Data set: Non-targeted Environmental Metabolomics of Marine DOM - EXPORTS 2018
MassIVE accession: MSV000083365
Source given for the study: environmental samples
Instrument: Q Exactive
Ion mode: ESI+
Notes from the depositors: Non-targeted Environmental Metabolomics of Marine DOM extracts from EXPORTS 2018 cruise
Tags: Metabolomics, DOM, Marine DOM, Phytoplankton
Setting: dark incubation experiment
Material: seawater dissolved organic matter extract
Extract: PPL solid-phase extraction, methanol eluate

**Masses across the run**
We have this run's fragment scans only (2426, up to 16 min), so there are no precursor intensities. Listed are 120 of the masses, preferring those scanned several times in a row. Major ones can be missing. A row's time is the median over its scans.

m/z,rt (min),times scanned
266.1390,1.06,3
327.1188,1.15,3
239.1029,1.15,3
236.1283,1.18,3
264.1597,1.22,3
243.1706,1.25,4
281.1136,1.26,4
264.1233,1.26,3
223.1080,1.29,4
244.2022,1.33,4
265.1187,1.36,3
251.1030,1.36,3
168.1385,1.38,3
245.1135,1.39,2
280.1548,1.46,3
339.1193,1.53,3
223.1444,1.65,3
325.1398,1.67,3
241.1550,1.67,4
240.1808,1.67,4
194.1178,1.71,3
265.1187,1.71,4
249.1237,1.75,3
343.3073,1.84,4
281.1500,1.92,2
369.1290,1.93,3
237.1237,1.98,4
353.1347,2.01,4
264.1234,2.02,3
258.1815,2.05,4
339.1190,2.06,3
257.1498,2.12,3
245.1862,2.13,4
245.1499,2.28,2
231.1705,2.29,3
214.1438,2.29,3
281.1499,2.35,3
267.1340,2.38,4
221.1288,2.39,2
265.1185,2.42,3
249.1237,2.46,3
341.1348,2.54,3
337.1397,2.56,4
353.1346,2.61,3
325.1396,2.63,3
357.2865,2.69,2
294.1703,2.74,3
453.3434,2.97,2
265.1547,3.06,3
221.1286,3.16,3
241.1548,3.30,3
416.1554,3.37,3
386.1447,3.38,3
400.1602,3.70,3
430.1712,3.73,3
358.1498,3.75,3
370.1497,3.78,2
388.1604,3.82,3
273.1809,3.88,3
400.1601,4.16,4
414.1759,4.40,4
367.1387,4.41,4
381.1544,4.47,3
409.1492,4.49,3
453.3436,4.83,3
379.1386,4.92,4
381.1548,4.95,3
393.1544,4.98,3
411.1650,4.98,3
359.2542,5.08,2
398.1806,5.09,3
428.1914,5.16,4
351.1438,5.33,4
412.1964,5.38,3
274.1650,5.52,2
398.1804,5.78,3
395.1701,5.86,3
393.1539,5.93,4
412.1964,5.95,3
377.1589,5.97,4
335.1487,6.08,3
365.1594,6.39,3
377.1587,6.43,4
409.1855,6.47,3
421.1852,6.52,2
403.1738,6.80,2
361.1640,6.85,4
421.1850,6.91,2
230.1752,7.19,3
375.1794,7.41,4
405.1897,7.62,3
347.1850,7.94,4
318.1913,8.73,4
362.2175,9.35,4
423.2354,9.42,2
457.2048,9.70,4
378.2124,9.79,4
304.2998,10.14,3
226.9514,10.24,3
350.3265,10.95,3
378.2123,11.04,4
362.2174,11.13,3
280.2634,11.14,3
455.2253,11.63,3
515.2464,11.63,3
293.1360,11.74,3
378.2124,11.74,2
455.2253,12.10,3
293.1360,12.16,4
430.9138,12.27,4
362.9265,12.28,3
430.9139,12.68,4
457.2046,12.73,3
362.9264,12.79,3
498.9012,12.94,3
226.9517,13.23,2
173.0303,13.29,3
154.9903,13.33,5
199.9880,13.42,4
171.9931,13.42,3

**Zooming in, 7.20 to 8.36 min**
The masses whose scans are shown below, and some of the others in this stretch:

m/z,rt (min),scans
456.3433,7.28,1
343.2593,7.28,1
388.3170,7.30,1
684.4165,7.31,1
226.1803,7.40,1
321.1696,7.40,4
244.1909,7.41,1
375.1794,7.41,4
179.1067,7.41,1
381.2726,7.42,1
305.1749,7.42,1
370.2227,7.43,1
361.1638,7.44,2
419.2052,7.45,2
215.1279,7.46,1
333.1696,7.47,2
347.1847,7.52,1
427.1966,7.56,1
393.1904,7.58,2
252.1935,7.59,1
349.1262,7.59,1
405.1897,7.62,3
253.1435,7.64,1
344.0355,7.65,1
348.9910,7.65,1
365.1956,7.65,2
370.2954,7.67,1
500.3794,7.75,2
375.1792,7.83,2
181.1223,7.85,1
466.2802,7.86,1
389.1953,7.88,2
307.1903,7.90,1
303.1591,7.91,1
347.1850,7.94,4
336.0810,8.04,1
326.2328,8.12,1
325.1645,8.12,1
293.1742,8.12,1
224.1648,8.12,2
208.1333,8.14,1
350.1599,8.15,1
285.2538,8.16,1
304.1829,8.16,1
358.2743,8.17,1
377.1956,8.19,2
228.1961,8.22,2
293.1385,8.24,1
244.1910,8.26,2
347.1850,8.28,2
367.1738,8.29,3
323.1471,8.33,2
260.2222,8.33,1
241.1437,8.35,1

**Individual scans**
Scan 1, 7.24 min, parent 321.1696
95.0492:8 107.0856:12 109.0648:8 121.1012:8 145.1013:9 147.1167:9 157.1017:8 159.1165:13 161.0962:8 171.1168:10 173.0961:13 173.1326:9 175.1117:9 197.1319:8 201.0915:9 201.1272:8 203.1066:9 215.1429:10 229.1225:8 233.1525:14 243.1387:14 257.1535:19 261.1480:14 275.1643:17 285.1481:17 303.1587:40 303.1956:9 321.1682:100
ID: Assigned ions: 303.1587 C18H23O4+, 257.1535 C17H21O2+. The ion is C18H25O5+.

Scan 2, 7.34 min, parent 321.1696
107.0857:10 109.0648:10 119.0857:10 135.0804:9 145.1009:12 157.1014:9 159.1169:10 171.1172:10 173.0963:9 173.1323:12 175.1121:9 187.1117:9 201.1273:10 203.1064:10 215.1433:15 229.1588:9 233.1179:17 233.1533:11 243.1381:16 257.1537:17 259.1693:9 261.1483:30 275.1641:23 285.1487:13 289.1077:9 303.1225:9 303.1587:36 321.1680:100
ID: Assigned product ions: 303.1587 C18H23O4+, 275.1641 C17H23O3+, 261.1483 C16H21O3+, 257.1537 C17H21O2+. The ion is C18H25O5+.

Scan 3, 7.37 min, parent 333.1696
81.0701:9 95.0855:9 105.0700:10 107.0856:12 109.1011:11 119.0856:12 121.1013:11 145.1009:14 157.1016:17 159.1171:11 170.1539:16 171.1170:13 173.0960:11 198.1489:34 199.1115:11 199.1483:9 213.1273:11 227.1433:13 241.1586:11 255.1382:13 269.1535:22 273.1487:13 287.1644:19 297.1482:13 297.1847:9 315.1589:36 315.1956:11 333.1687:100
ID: Fragment formulas: 315.1589 C19H23O4+, 297.1482 C19H21O3+, 287.1644 C18H23O3+, 269.1535 C18H21O2+, 157.1016 C12H13+, 145.1009 C11H13+. The ion is C19H25O5+.

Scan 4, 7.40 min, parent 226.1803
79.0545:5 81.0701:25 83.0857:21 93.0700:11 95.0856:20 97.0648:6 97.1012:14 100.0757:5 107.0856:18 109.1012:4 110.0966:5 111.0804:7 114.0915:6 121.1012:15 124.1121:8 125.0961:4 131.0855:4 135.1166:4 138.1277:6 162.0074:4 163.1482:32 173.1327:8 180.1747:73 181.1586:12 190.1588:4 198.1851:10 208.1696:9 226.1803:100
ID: Assigned ions: 180.1747 C12H22N+, 163.1482 C12H19+, 107.0856 C8H11+, 95.0856 C7H11+, 83.0857 C6H11+, 81.0701 C6H9+. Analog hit: Brassylic acid | O=C(O)CCCCCCCCCCCC(=O)O | [M+H-H2O]+ | delta -0.9840 | +HN -O. That gives C13H24NO2+. Reads as O replaced by NH (such as acid to amide). The scaffold is a hypothesis.

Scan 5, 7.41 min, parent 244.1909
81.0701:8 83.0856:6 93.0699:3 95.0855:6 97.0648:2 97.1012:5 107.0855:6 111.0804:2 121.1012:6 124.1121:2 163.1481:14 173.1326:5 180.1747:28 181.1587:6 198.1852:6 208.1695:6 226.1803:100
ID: Assigned ions: 226.1803 C13H24NO2+, 180.1747 C12H22N+, 163.1481 C12H19+, 81.0701 C6H9+. Likely formula C13H25NO3 ([M+H]+, ion C13H26NO3+). Likely class: Fatty Acyls.
Ranked candidates for C13H25NO3 [M+H]+: 13-amino-13-oxotridecanoic acid, NC(=O)CCCCCCCCCCCC(=O)O (in silico) 0.21 | not listed 0.79

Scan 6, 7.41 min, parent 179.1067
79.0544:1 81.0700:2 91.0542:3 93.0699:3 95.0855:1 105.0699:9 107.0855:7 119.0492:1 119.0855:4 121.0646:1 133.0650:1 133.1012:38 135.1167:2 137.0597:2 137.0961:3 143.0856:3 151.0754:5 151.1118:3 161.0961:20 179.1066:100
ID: Fragment formulas: 161.0961 C11H13O+, 151.0754 C9H11O2+, 133.1012 C10H13+, 119.0855 C9H11+, 107.0855 C8H11+, 105.0699 C8H9+. The ion is C11H15O2+.

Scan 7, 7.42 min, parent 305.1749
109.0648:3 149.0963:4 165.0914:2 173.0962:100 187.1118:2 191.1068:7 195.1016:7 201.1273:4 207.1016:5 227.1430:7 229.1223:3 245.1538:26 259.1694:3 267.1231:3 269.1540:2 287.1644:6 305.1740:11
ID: Assigned ions: 245.1538 C16H21O2+, 173.0962 C12H13O+. The ion is C18H25O4+.

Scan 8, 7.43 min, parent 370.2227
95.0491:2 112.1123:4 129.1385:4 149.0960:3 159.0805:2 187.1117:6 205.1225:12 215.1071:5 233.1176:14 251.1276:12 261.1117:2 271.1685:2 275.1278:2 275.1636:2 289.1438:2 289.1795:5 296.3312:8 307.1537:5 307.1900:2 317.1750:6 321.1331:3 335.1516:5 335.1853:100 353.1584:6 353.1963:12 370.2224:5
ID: Likely formula C19H28O6 ([M+NH4]+, ion C19H32NO6+).

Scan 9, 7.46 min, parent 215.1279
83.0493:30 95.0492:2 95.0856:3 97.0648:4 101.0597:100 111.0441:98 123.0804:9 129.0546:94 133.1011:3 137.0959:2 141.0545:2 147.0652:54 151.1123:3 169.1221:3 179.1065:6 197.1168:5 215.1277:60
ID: Assigned product ions: 147.0652 C6H11O4+, 129.0546 C6H9O3+, 123.0804 C8H11O+, 111.0441 C6H7O2+, 101.0597 C5H9O2+, 83.0493 C5H7O+. The ion is C11H19O4+.

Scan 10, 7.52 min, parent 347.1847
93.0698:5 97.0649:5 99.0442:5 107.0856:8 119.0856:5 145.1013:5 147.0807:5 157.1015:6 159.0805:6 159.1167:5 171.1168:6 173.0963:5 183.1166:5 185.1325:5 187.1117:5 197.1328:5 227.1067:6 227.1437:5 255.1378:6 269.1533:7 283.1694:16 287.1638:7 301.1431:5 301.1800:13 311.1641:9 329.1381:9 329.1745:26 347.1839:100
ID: Peaks explained: 329.1745 C20H25O4+, 301.1800 C19H25O3+, 283.1694 C19H23O2+. The ion is C20H27O5+.

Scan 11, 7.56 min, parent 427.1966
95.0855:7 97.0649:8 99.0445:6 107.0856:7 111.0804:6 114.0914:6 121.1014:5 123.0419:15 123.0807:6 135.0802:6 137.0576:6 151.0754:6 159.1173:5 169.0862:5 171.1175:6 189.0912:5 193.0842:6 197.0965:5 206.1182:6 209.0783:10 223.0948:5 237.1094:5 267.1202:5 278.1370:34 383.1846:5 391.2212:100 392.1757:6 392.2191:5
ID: Small ions: 135.0802 C9H11O+, 111.0804 C7H11O+, 107.0856 C8H11+, 97.0649 C6H9O+, 95.0855 C7H11+.

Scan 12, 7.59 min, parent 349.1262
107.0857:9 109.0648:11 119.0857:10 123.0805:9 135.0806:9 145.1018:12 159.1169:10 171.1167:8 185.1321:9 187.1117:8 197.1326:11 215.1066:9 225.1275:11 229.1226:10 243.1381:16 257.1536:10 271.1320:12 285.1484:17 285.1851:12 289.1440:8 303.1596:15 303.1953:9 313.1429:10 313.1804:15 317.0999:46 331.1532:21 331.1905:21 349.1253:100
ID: Probably not a sample metabolite as such: calcium adduct ion, CaC16H25N2O2S+.

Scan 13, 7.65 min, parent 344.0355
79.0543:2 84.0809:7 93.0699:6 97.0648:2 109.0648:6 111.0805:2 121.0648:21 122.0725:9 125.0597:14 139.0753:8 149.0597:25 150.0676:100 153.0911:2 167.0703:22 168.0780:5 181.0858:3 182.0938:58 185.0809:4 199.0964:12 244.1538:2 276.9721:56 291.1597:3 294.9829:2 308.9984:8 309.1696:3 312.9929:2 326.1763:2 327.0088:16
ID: Mass differences fit NH3 to 327.0088. Small ions: 139.0753 C8H11O2+, 125.0597 C7H9O2+, 121.0648 C8H9O+, 93.0699 C7H9+, 84.0809 C5H10N+. Ranked ion formulas (unconfirmed): C14H15ClNO5S+ 0.40.

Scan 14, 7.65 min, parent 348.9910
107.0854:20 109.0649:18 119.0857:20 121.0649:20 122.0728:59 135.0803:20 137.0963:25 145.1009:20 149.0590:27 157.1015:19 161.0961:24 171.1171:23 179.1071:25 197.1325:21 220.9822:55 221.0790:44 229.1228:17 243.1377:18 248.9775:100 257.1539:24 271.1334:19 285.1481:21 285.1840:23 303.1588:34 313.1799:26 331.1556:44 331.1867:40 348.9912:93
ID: Small ions: 145.1009 C11H13+, 137.0963 C9H13O+, 135.0803 C9H11O+, 119.0857 C9H11+, 107.0854 C8H11+.

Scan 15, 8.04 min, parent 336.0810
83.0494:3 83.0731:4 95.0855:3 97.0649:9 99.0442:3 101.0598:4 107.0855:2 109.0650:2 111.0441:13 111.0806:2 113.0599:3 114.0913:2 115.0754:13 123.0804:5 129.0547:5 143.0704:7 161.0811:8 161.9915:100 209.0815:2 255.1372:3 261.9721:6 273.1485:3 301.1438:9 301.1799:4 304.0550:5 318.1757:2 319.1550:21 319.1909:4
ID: Small ions: 161.0811 C7H13O4+, 143.0704 C7H11O3+, 115.0754 C6H11O2+, 111.0441 C6H7O2+, 97.0649 C6H9O+.

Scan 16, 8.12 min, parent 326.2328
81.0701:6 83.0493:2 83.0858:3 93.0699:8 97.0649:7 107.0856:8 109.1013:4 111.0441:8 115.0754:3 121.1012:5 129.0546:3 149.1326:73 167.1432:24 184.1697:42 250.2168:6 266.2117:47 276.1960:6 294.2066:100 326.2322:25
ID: Fragments: 294.2066 C17H28NO3+, 266.2117 C16H28NO2+, 167.1432 C11H19O+, 149.1326 C11H17+. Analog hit: FA 11:1 amide of valine | [M+H]+ | delta +42.0106 | +C2H2O. So [M+H]+ of C18H31NO4. Treat the relationship as a lead only.

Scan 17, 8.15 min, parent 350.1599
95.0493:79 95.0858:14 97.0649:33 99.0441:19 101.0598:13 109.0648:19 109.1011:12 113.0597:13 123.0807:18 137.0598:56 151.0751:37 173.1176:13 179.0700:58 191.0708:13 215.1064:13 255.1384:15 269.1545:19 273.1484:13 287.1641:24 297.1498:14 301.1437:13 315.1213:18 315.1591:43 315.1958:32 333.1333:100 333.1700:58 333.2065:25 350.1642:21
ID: Assigned ions: 333.1333 C18H21O6+, 179.0700 C10H11O3+, 137.0598 C8H9O2+, 95.0493 C6H7O+. Likely formula C18H20O6 ([M+NH4]+, ion C18H24NO6+).

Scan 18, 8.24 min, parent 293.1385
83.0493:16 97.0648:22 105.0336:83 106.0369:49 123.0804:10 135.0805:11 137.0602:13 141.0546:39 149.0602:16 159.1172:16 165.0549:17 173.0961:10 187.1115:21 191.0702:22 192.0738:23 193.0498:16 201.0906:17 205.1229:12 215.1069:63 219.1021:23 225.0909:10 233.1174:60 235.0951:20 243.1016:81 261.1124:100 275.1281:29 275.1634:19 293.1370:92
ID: Peaks explained: 261.1124 C15H17O4+, 105.0336 C7H5O+. The ion is C16H21O5+.

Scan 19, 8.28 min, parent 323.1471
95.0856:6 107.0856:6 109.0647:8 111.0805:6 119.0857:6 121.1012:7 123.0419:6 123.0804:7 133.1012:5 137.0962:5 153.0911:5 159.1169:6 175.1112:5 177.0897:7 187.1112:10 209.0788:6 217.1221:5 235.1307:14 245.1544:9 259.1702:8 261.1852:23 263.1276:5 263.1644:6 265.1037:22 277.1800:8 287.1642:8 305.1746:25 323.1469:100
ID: Mass differences fit C6H10O4 to 177.0897. Assigned ions: 265.1037 C12H18NaO5+, 235.1307 C12H20NaO3+, 187.1112 C13H15O+, 123.0804 C8H11O+, 121.1012 C9H13+, 109.0647 C7H9O+. Ion formula probably C15H24NaO6+.

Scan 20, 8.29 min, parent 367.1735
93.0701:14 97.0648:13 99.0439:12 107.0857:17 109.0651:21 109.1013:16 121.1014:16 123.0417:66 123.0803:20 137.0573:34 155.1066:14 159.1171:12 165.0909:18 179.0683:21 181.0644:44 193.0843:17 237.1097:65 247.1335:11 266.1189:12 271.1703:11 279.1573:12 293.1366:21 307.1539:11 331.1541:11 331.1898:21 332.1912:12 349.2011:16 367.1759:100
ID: Small ions: 123.0803 C8H11O+, 121.1014 C9H13+, 109.1013 C8H13+, 109.0651 C7H9O+, 107.0857 C8H11+.

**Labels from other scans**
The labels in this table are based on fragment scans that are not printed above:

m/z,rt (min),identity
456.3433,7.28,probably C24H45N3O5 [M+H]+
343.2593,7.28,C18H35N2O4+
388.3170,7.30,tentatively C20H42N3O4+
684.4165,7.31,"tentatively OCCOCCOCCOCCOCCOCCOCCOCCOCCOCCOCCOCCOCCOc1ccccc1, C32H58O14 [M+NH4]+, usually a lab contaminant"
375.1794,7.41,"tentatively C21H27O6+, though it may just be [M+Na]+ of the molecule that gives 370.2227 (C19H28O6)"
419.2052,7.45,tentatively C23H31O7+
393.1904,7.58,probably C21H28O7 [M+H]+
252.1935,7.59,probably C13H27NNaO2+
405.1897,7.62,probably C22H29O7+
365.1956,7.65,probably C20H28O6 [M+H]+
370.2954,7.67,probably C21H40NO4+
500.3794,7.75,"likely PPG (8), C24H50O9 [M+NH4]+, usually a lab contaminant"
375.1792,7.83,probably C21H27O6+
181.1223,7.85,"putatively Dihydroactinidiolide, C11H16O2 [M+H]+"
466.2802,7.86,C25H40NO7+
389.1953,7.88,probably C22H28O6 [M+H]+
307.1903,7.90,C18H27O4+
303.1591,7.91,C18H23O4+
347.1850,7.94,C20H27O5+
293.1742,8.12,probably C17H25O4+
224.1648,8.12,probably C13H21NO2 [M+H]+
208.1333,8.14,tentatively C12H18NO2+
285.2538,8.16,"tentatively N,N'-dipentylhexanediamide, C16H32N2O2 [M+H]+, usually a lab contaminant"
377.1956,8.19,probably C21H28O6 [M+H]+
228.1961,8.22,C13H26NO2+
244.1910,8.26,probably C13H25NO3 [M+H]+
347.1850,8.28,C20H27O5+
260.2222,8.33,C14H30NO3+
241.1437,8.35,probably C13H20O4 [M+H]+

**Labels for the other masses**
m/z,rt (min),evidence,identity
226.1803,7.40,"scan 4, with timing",probably [M+H-H2O]+ of the molecule that gives 244.1909 (C13H25NO3)
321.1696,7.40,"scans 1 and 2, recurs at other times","C18H25O5+ (perhaps background, or a peak's tail)"
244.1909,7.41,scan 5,probably C13H25NO3 [M+H]+
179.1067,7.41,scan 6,C11H15O2+
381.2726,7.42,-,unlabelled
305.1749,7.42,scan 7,C18H25O4+
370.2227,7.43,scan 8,probably C19H28O6 [M+NH4]+
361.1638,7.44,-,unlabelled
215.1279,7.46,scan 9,C11H19O4+
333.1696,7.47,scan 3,C19H25O5+
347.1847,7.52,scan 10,C20H27O5+
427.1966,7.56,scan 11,unlabelled
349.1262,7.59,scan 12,probably a calcium adduct ion
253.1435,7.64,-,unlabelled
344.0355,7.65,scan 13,unlabelled
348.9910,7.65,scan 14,unlabelled
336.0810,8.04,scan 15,unlabelled
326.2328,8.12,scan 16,probably C18H31NO4 [M+H]+
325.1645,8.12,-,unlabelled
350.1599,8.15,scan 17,probably C18H20O6 [M+NH4]+
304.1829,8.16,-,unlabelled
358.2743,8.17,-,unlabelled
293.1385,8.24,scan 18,C16H21O5+
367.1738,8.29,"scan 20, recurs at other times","unlabelled (perhaps background, or a peak's tail)"
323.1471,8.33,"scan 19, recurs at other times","tentatively C15H24NaO6+ (perhaps background, or a peak's tail)"

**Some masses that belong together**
- At 7.41 min, 2 masses probably come from one molecule, C13H25NO3: 244.1909 [M+H]+ and 226.1803 [M+H-H2O]+.